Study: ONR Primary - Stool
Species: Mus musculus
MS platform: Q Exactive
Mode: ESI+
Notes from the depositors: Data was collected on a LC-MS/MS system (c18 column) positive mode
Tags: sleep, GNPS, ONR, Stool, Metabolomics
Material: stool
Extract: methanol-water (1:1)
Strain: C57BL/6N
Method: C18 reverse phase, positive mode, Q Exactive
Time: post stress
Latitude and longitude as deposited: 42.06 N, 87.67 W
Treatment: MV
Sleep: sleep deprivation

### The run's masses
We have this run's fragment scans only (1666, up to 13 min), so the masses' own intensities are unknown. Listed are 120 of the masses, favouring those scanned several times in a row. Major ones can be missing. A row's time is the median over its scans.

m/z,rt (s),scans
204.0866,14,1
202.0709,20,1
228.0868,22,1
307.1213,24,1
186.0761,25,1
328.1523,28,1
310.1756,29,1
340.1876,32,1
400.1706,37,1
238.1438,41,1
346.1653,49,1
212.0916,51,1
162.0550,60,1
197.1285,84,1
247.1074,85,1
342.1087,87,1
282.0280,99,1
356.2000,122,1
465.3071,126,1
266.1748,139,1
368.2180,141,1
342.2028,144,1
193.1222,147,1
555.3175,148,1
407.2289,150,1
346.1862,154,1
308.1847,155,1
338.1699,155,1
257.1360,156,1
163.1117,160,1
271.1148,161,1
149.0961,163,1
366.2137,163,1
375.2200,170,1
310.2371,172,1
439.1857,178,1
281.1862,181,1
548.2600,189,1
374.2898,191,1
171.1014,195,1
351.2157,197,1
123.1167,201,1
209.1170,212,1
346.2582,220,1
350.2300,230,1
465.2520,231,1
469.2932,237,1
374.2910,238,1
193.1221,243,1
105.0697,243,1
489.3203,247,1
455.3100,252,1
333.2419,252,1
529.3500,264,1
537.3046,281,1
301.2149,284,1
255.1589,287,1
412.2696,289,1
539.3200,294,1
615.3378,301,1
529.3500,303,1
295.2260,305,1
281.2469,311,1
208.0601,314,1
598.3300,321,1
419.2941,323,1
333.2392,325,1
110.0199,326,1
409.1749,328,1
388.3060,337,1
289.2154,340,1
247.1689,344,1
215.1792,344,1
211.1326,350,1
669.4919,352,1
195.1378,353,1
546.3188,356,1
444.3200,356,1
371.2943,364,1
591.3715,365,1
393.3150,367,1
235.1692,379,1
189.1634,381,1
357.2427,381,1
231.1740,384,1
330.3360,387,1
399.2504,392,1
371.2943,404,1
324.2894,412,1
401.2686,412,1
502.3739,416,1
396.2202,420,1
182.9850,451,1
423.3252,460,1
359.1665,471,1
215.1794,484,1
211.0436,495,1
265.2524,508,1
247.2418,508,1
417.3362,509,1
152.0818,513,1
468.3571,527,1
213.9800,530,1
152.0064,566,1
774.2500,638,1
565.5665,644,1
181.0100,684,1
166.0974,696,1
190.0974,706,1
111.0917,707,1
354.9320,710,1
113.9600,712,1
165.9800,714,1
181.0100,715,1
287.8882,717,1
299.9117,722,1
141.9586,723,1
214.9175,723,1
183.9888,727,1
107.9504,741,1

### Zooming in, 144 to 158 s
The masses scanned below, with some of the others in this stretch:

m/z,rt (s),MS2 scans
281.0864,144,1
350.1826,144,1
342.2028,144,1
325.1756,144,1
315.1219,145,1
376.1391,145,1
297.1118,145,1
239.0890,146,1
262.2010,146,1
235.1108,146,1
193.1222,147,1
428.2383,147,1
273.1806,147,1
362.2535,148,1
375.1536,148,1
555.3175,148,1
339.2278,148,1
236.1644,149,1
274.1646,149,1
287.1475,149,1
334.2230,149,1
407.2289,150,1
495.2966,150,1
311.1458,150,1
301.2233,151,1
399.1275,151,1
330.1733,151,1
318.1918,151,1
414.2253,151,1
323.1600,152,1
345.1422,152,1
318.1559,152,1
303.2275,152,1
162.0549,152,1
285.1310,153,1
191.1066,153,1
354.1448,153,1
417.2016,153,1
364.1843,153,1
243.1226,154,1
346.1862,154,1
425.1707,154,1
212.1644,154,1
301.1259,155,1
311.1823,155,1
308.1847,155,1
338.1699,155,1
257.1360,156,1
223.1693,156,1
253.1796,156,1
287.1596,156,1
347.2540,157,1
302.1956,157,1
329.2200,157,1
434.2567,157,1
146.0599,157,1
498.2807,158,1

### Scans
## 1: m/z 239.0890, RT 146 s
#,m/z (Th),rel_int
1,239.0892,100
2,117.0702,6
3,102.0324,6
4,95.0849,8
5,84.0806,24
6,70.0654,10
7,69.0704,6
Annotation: Low-mass fragments fit 95.0849 C7H11+, 84.0806 C5H10N+, 70.0654 C4H8N+, 69.0704 C5H9+. No confident formula. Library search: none.

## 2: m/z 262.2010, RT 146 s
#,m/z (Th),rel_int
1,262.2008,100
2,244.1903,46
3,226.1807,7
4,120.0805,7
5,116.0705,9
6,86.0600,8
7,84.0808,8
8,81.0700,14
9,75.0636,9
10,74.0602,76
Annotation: Likely formula C13H27NO4 ([M+H]+, ion C13H28NO4+).
Peak formulas, by exact mass: m/z 74.0602 C3H8NO+ | m/z 81.0700 C6H9+ | m/z 84.0808 C5H10N+ | m/z 86.0600 C4H8NO+ | m/z 116.0705 C5H10NO2+ | m/z 120.0805 C8H10N+ | m/z 226.1807 C13H24NO2+ (2 H2O lost) | m/z 244.1903 C13H26NO3+ (H2O lost) | m/z 262.2008 precursor

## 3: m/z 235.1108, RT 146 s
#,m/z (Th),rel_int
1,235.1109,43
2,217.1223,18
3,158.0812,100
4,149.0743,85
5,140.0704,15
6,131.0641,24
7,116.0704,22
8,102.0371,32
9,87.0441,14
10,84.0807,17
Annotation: Likely formula C9H18N2O3S ([M+H]+, ion C9H19N2O3S+).
Candidates for C9H18N2O3S [M+H]+, with the chance of each: CC(O)CC(=O)NCCC(=O)NCCS (in silico), p=0.13 | none of these, p=0.87
Peak formulas, by exact mass: m/z 84.0807 C5H10N+ | m/z 87.0441 C4H7O2+ | m/z 102.0371 C4H8NS+ | m/z 116.0704 C5H10NO2+ | m/z 131.0641 C5H11N2S+ | m/z 140.0704 C7H10NO2+ | m/z 149.0743 C5H13N2OS+ (C4H6O2 lost) | m/z 158.0812 C7H12NO3+ (C2H7NS lost) | m/z 235.1109 precursor

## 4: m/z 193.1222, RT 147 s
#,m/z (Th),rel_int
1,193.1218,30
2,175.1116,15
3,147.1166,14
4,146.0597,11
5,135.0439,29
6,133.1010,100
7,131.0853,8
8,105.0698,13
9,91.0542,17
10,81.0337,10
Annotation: Composition C12H17O2+; not identified further.
Candidates for C12H16O2 [M+H]+, with the chance of each: CC(=O)OC1CC2CC1C1CC=CC21, p=0.21 | C=C(C)C1C=CC2(C)OC(=O)CC2C1, p=0.06 | none of these, p=0.73
Peak formulas, by exact mass: m/z 81.0337 C5H5O+ | m/z 91.0542 C7H7+ | m/z 105.0698 C8H9+ (C4H8O2 lost) | m/z 131.0853 C10H11+ (C2H6O2 lost) | m/z 133.1010 C10H13+ (C2H4O2 lost) | m/z 135.0439 C8H7O2+ (C4H10 lost) | m/z 147.1166 C11H15+ (CH2O2 lost) | m/z 175.1116 C12H15O+ (H2O lost) | m/z 193.1218 precursor

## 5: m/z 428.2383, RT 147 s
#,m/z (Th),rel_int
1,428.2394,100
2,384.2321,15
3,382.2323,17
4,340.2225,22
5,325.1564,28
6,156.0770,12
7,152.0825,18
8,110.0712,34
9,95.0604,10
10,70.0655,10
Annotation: Losses from the precursor: CH2O2 to 382.2323. Low-mass fragments fit 110.0712 C5H8N3+, 95.0604 C5H7N2+, 70.0655 C4H8N+. No confident formula. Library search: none.

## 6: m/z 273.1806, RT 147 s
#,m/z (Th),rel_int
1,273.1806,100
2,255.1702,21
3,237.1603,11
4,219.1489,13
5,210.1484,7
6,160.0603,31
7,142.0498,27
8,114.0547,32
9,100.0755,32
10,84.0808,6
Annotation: Ion formula probably C13H25N2O4+.
Peak formulas, by exact mass: m/z 84.0808 C5H10N+ | m/z 100.0755 C5H10NO+ | m/z 114.0547 C5H8NO2+ | m/z 142.0498 C6H8NO3+ | m/z 160.0603 C6H10NO4+ | m/z 210.1484 C12H20NO2+ (CH5NO2 lost) | m/z 219.1489 C13H19N2O+ (3 H2O lost) | m/z 237.1603 C13H21N2O2+ (2 H2O lost) | m/z 255.1702 C13H23N2O3+ (H2O lost) | m/z 273.1806 precursor

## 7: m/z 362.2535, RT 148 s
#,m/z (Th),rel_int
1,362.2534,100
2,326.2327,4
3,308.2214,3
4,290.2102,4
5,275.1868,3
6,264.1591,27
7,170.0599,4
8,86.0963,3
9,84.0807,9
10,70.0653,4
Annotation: Losses from the precursor: 2 H2O to 326.2327, 3 H2O to 308.2214. Ranked ion formulas (unconfirmed): C18H36NO6+ 0.82. Under C18H36NO6+: assigned ions: 326.2327 C18H32NO4+, 308.2214 C18H30NO3+, 290.2102 C18H28NO2+, 264.1591 C15H22NO3+, 86.0963 C5H12N+, 84.0807 C5H10N+, 70.0653 C4H8N+. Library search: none.

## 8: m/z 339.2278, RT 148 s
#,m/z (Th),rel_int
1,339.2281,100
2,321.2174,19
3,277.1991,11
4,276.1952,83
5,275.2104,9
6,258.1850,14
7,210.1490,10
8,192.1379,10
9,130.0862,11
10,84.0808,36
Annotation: Ion formula probably C18H31N2O4+.
Candidates for C18H30N2O4 [M+H]+, with the chance of each: NC(CCCCn1cccc1CCCCCCCC(=O)O)C(=O)O (in silico), p=0.16 | none of these, p=0.84
Peak formulas, by exact mass: m/z 84.0808 C5H10N+ | m/z 130.0862 C6H12NO2+ | m/z 192.1379 C12H18NO+ | m/z 210.1490 C12H20NO2+ | m/z 258.1850 C17H24NO+ | m/z 276.1952 C17H26NO2+ (CH5NO2 lost) | m/z 321.2174 C18H29N2O3+ (H2O lost) | m/z 339.2281 precursor

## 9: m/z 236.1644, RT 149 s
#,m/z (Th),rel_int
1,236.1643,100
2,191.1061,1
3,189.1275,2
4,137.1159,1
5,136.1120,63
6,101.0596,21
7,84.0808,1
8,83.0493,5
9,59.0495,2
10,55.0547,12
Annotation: Composition C14H22NO2+; not identified further.
Peak formulas, by exact mass: m/z 55.0547 C4H7+ | m/z 83.0493 C5H7O+ | m/z 101.0596 C5H9O2+ | m/z 136.1120 C9H14N+ | m/z 236.1643 precursor

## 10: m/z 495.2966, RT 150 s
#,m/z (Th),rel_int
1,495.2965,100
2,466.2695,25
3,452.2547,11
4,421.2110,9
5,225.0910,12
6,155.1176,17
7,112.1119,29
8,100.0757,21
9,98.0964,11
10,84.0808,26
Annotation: Likely formula C28H38N4O4 ([M+H]+, ion C28H39N4O4+).
Candidates for C28H38N4O4 [M+H]+, with the chance of each: O=C1CC2NCCCNCCCCN(CCCN1)C(=O)CCc1ccc(O)c(c1)Oc1ccc2cc1 (in silico), p=0.17 | O=C1CC2NCCCNCCCCN(CCCN1)C(=O)C(Cc1ccc(O)cc1)c1cc2ccc1O (in silico), p=0.03 | none of these, p=0.80
Peak formulas, by exact mass: m/z 84.0808 C5H10N+ | m/z 98.0964 C6H12N+ | m/z 100.0757 C5H10NO+ | m/z 112.1119 C7H14N+ | m/z 155.1176 C8H15N2O+ | m/z 225.0910 C15H13O2+ | m/z 421.2110 C25H29N2O4+ (C3H10N2 lost) | m/z 452.2547 C26H34N3O4+ (C2H5N lost) | m/z 466.2695 C27H36N3O4+ (CH3N lost) | m/z 495.2965 precursor

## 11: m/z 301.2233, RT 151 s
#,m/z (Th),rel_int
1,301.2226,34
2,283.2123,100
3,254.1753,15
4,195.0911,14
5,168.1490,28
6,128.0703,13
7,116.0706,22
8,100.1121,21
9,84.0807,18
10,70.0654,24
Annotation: Formula C14H28N4O3 ([M+H]+), rings plus double bonds: 3. No structure assigned.
Peak formulas, by exact mass: m/z 70.0654 C4H8N+ | m/z 84.0807 C5H10N+ | m/z 100.1121 C6H14N+ | m/z 116.0706 C5H10NO2+ | m/z 128.0703 C6H10NO2+ | m/z 168.1490 C9H18N3+ | m/z 283.2123 C14H27N4O2+ (H2O lost) | m/z 301.2226 precursor

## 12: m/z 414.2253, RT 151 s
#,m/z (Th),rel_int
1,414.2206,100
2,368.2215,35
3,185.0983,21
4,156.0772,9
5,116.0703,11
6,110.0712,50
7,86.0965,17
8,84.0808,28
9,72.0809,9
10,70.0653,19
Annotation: Losses from the precursor: CH2O2 to 368.2215. Low-mass fragments fit 116.0703 C5H10NO2+, 110.0712 C5H8N3+, 86.0965 C5H12N+, 84.0808 C5H10N+, 72.0809 C4H10N+, 70.0653 C4H8N+. No confident formula. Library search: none.

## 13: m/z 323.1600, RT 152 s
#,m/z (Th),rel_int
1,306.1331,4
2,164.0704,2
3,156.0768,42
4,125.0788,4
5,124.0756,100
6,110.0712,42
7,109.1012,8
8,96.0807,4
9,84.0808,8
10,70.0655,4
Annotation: Low-mass fragments fit 156.0768 C6H10N3O2+, 124.0756 C7H10NO+, 110.0712 C5H8N3+, 109.1012 C8H13+, 84.0808 C5H10N+. No confident formula. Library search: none.

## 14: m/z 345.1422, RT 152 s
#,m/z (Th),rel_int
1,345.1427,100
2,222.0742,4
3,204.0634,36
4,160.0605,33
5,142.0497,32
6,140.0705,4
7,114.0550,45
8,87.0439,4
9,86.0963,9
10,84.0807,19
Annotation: Low-mass fragments fit 160.0605 C6H10NO4+, 142.0497 C6H8NO3+, 140.0705 C7H10NO2+, 114.0550 C5H8NO2+, 87.0439 C4H7O2+, 86.0963 C5H12N+, 84.0807 C5H10N+. No confident formula. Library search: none.

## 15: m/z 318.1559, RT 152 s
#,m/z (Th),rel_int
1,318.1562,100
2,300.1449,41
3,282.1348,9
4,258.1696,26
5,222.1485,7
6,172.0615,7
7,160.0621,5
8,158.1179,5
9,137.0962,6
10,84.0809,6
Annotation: Losses from the precursor: H2O to 300.1449, 2 H2O to 282.1348. Low-mass fragments fit 158.1179 C8H16NO2+, 137.0962 C9H13O+, 84.0809 C5H10N+. No confident formula. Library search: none.

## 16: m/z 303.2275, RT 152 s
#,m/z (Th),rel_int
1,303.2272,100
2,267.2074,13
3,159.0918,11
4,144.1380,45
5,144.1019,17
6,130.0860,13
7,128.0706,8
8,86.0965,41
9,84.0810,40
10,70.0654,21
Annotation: Likely formula C15H30N2O4 ([M+H]+, ion C15H31N2O4+).
Peak formulas, by exact mass: m/z 70.0654 C4H8N+ | m/z 84.0810 C5H10N+ | m/z 86.0965 C5H12N+ | m/z 128.0706 C6H10NO2+ | m/z 130.0860 C6H12NO2+ | m/z 144.1019 C7H14NO2+ | m/z 144.1380 C8H18NO+ | m/z 159.0918 C10H11N2+ | m/z 267.2074 C15H27N2O2+ (2 H2O lost) | m/z 303.2272 precursor

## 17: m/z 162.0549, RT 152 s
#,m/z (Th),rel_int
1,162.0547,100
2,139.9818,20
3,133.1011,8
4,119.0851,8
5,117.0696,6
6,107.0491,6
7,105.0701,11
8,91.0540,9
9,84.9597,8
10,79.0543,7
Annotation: Likely formula C9H7NO2 ([M+H]+, ion C9H8NO2+).

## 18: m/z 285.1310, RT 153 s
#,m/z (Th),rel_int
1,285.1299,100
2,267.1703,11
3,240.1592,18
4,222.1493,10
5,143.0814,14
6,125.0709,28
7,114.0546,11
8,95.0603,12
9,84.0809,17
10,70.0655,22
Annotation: Low-mass fragments fit 143.0814 C6H11N2O2+, 125.0709 C6H9N2O+, 114.0546 C5H8NO2+, 95.0603 C5H7N2+, 84.0809 C5H10N+, 70.0655 C4H8N+. No confident formula. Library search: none.

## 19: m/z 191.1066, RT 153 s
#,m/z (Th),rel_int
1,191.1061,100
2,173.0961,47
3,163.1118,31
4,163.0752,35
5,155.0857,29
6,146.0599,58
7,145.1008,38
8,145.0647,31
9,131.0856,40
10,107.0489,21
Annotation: Composition C12H15O2+; not identified further.
Peak formulas, by exact mass: m/z 107.0489 C7H7O+ (C5H8O lost) | m/z 131.0856 C10H11+ (C2H4O2 lost) | m/z 145.0647 C10H9O+ (C2H6O lost) | m/z 145.1008 C11H13+ (CH2O2 lost) | m/z 155.0857 C12H11+ (2 H2O lost) | m/z 163.0752 C10H11O2+ (C2H4 lost) | m/z 163.1118 C11H15O+ (CO lost) | m/z 173.0961 C12H13O+ (H2O lost) | m/z 191.1061 precursor

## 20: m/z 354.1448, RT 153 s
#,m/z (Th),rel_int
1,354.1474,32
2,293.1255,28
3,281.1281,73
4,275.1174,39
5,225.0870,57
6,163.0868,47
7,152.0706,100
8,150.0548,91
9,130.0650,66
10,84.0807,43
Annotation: [M+H]+ of C19H19N3O4; best candidate, uncertain: Cc1ncc(CO)c(C2NC(C(=O)O)Cc3c2[nH]c2ccccc32)c1O.
Candidates for C19H19N3O4 [M+H]+, with the chance of each: Cc1ncc(CO)c(C2NC(C(=O)O)Cc3c2[nH]c2ccccc32)c1O, p=0.52 | none of these, p=0.48
Peak formulas, by exact mass: m/z 84.0807 C5H10N+ | m/z 130.0650 C9H8N+ | m/z 150.0548 C8H8NO2+ | m/z 152.0706 C8H10NO2+ | m/z 163.0868 C9H11N2O+ | m/z 225.0870 C10H13N2O4+ | m/z 275.1174 C18H15N2O+ (CH5NO3 lost) | m/z 281.1281 C17H17N2O2+ (C2H3NO2 lost) | m/z 354.1474 precursor

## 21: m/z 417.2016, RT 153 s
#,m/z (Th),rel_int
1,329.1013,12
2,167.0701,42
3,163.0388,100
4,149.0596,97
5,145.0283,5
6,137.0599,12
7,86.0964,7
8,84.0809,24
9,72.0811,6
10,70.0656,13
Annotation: Ranked ion formulas (unconfirmed): C22H29N2O6+ 0.64. If right, neutral C22H28N2O6, [M+H]+. Under C22H29N2O6+: assigned ions: 329.1013 C18H17O6+, 167.0701 C9H11O3+, 163.0388 C9H7O3+, 149.0596 C9H9O2+, 145.0283 C9H5O2+, 137.0599 C8H9O2+, 86.0964 C5H12N+, 84.0809 C5H10N+, 72.0811 C4H10N+, 70.0656 C4H8N+. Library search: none.

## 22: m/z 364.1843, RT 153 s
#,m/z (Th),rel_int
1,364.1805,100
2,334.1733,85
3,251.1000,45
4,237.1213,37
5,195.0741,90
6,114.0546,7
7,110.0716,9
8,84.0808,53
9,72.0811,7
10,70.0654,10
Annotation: Losses from the precursor: CH2O to 334.1733. Low-mass fragments fit 114.0546 C5H8NO2+, 84.0808 C5H10N+, 72.0811 C4H10N+, 70.0654 C4H8N+. No confident formula. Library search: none.

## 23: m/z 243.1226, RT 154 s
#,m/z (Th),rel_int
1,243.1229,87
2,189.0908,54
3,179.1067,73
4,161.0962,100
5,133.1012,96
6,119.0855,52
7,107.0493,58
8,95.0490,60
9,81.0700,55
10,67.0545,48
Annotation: Losses from the precursor: 3 H2O to 189.0908, CH2O2 + H2O to 179.1067, C6H10O5 to 81.0700. Low-mass fragments fit 133.1012 C10H13+, 119.0855 C9H11+, 107.0493 C7H7O+, 95.0490 C6H7O+, 81.0700 C6H9+, 67.0545 C5H7+. No confident formula. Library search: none.

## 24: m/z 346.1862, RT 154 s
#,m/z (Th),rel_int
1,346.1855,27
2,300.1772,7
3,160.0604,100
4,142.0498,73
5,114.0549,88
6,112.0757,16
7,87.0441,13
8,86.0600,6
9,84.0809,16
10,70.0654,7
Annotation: Low-mass fragments fit 160.0604 C6H10NO4+, 142.0498 C6H8NO3+, 114.0549 C5H8NO2+, 112.0757 C6H10NO+, 87.0441 C4H7O2+, 86.0600 C4H8NO+, 84.0809 C5H10N+, 70.0654 C4H8N+. No confident formula. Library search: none.

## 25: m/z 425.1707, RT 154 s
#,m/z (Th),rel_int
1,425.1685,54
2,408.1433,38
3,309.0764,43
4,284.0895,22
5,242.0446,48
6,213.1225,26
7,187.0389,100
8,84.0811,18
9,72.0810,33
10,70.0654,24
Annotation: Likely formula C23H24N2O6 ([M+H]+, ion C23H25N2O6+).
Peak formulas, by exact mass: m/z 70.0654 C4H8N+ | m/z 72.0810 C4H10N+ | m/z 84.0811 C5H10N+ | m/z 187.0389 C11H7O3+ | m/z 213.1225 C10H17N2O3+ | m/z 242.0446 C13H8NO4+ | m/z 309.0764 C18H13O5+ | m/z 408.1433 C23H22NO6+ (NH3 lost) | m/z 425.1685 precursor

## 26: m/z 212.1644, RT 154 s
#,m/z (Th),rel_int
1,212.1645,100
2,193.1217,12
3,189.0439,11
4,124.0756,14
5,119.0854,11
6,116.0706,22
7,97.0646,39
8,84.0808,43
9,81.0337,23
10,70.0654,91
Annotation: Composition C12H22NO2+; not identified further. A better scan would help confirm this.
Candidates for C12H18O2 [M+NH4]+, with the chance of each: 2-Octanoylfuran, CCCCCCCC(=O)c1ccco1, p=0.11 | none of these, p=0.89
Peak formulas, by exact mass: m/z 70.0654 C4H8N+ | m/z 81.0337 C5H5O+ | m/z 84.0808 C5H10N+ | m/z 97.0646 C6H9O+ | m/z 116.0706 C5H10NO2+ (C7H12 lost) | m/z 119.0854 C9H11+ | m/z 124.0756 C7H10NO+ (C5H12O lost) | m/z 212.1645 precursor

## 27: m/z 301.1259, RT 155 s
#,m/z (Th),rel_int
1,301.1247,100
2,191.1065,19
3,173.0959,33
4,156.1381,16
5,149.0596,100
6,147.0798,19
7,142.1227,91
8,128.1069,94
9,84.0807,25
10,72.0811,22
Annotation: Low-mass fragments fit 142.1227 C8H16NO+, 128.1069 C7H14NO+, 84.0807 C5H10N+, 72.0811 C4H10N+. No confident formula. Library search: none.

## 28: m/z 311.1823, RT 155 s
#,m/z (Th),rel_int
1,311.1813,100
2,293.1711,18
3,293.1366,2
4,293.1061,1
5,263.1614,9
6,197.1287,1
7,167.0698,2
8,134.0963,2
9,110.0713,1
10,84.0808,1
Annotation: Ion formula probably C15H28NaO5+. A better scan would help confirm this.
Peak formulas, by exact mass: m/z 167.0698 C9H11O3+ | m/z 263.1614 C14H24NaO3+ (CH4O2 lost) | m/z 293.1711 C15H26NaO4+ (H2O lost) | m/z 311.1813 precursor

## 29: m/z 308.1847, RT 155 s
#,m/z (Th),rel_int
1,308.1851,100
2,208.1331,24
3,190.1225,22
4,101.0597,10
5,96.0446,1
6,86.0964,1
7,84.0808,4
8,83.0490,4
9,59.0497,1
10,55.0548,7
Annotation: Ion formula probably C17H26NO4+.
Peak formulas, by exact mass: m/z 55.0548 C4H7+ | m/z 59.0497 C3H7O+ | m/z 83.0490 C5H7O+ | m/z 84.0808 C5H10N+ | m/z 86.0964 C5H12N+ | m/z 96.0446 C5H6NO+ | m/z 101.0597 C5H9O2+ | m/z 190.1225 C12H16NO+ | m/z 208.1331 C12H18NO2+ | m/z 308.1851 precursor

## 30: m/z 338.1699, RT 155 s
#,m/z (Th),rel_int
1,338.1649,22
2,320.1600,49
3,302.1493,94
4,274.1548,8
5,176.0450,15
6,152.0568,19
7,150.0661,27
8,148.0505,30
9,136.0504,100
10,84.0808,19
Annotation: Composition C16H24N3O5+; not identified further.
Peak formulas, by exact mass: m/z 84.0808 C5H10N+ | m/z 136.0504 C6H6N3O+ | m/z 148.0505 C7H6N3O+ | m/z 150.0661 C7H8N3O+ | m/z 176.0450 C8H6N3O2+ | m/z 274.1548 C15H20N3O2+ (CH2O2 + H2O lost) | m/z 302.1493 C16H20N3O3+ (2 H2O lost) | m/z 320.1600 C16H22N3O4+ (H2O lost)

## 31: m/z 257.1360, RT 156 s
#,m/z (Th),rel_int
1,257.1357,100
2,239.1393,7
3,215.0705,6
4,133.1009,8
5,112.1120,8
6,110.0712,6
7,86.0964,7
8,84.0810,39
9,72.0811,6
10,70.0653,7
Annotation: Ion formula probably C16H18NO2+. The selected precursor is its M+1 isotope peak.

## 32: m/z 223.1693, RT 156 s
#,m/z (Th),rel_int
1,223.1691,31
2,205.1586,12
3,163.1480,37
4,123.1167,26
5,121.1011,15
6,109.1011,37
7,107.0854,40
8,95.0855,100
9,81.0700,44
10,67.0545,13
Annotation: Composition C14H23O2+; not identified further.
Peak formulas, by exact mass: m/z 67.0545 C5H7+ | m/z 81.0700 C6H9+ | m/z 95.0855 C7H11+ | m/z 107.0854 C8H11+ | m/z 109.1011 C8H13+ | m/z 121.1011 C9H13+ | m/z 123.1167 C9H15+ | m/z 163.1480 C12H19+ (C2H4O2 lost) | m/z 205.1586 C14H21O+ (H2O lost) | m/z 223.1691 precursor

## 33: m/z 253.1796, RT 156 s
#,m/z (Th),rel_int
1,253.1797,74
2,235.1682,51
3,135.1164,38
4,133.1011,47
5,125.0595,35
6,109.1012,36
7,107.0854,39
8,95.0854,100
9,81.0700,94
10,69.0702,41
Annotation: Losses from the precursor: H2O to 235.1682. Low-mass fragments fit 135.1164 C10H15+, 133.1011 C10H13+, 125.0595 C7H9O2+, 109.1012 C8H13+, 107.0854 C8H11+, 95.0854 C7H11+, 81.0700 C6H9+, 69.0702 C5H9+. No confident formula. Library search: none.

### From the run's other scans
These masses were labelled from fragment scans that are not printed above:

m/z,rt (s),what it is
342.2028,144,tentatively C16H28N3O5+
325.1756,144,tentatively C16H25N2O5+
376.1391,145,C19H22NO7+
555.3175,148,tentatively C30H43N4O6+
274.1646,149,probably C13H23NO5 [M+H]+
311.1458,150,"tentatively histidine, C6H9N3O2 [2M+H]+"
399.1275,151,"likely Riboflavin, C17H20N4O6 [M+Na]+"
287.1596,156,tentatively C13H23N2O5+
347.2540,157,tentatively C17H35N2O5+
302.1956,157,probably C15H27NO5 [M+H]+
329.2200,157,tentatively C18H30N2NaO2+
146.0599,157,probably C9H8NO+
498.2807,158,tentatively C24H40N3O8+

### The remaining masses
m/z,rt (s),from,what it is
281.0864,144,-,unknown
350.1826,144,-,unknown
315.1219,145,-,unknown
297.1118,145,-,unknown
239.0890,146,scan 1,unknown
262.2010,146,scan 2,probably C13H27NO4 [M+H]+
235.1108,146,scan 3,probably C9H18N2O3S [M+H]+
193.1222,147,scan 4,C12H17O2+
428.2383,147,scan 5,unknown
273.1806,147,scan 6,tentatively C13H25N2O4+
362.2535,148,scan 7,unknown
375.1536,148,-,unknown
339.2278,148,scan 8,tentatively C18H31N2O4+
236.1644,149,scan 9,C14H22NO2+
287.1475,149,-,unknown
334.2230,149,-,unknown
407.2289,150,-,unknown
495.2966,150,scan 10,probably C28H38N4O4 [M+H]+
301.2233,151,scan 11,probably C14H28N4O3 [M+H]+
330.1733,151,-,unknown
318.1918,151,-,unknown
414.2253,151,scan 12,unknown
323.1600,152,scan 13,unknown
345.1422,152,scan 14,unknown
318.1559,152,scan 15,unknown
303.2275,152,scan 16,probably C15H30N2O4 [M+H]+
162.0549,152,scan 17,probably C9H7NO2 [M+H]+
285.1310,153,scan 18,unknown
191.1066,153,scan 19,C12H15O2+
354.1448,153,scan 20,"tentatively Cc1ncc(CO)c(C2NC(C(=O)O)Cc3c2[nH]c2ccccc32)c1O, C19H19N3O4 [M+H]+"
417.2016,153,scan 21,unknown
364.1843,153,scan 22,unknown
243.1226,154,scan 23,unknown
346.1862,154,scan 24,unknown
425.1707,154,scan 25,probably C23H24N2O6 [M+H]+
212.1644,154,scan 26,probably C12H22NO2+
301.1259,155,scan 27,unknown
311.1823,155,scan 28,tentatively C15H28NaO5+
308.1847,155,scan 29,tentatively C17H26NO4+
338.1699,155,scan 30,C16H24N3O5+
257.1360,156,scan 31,perhaps an isotope peak of C16H18NO2+
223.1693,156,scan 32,C14H23O2+
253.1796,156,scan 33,unknown
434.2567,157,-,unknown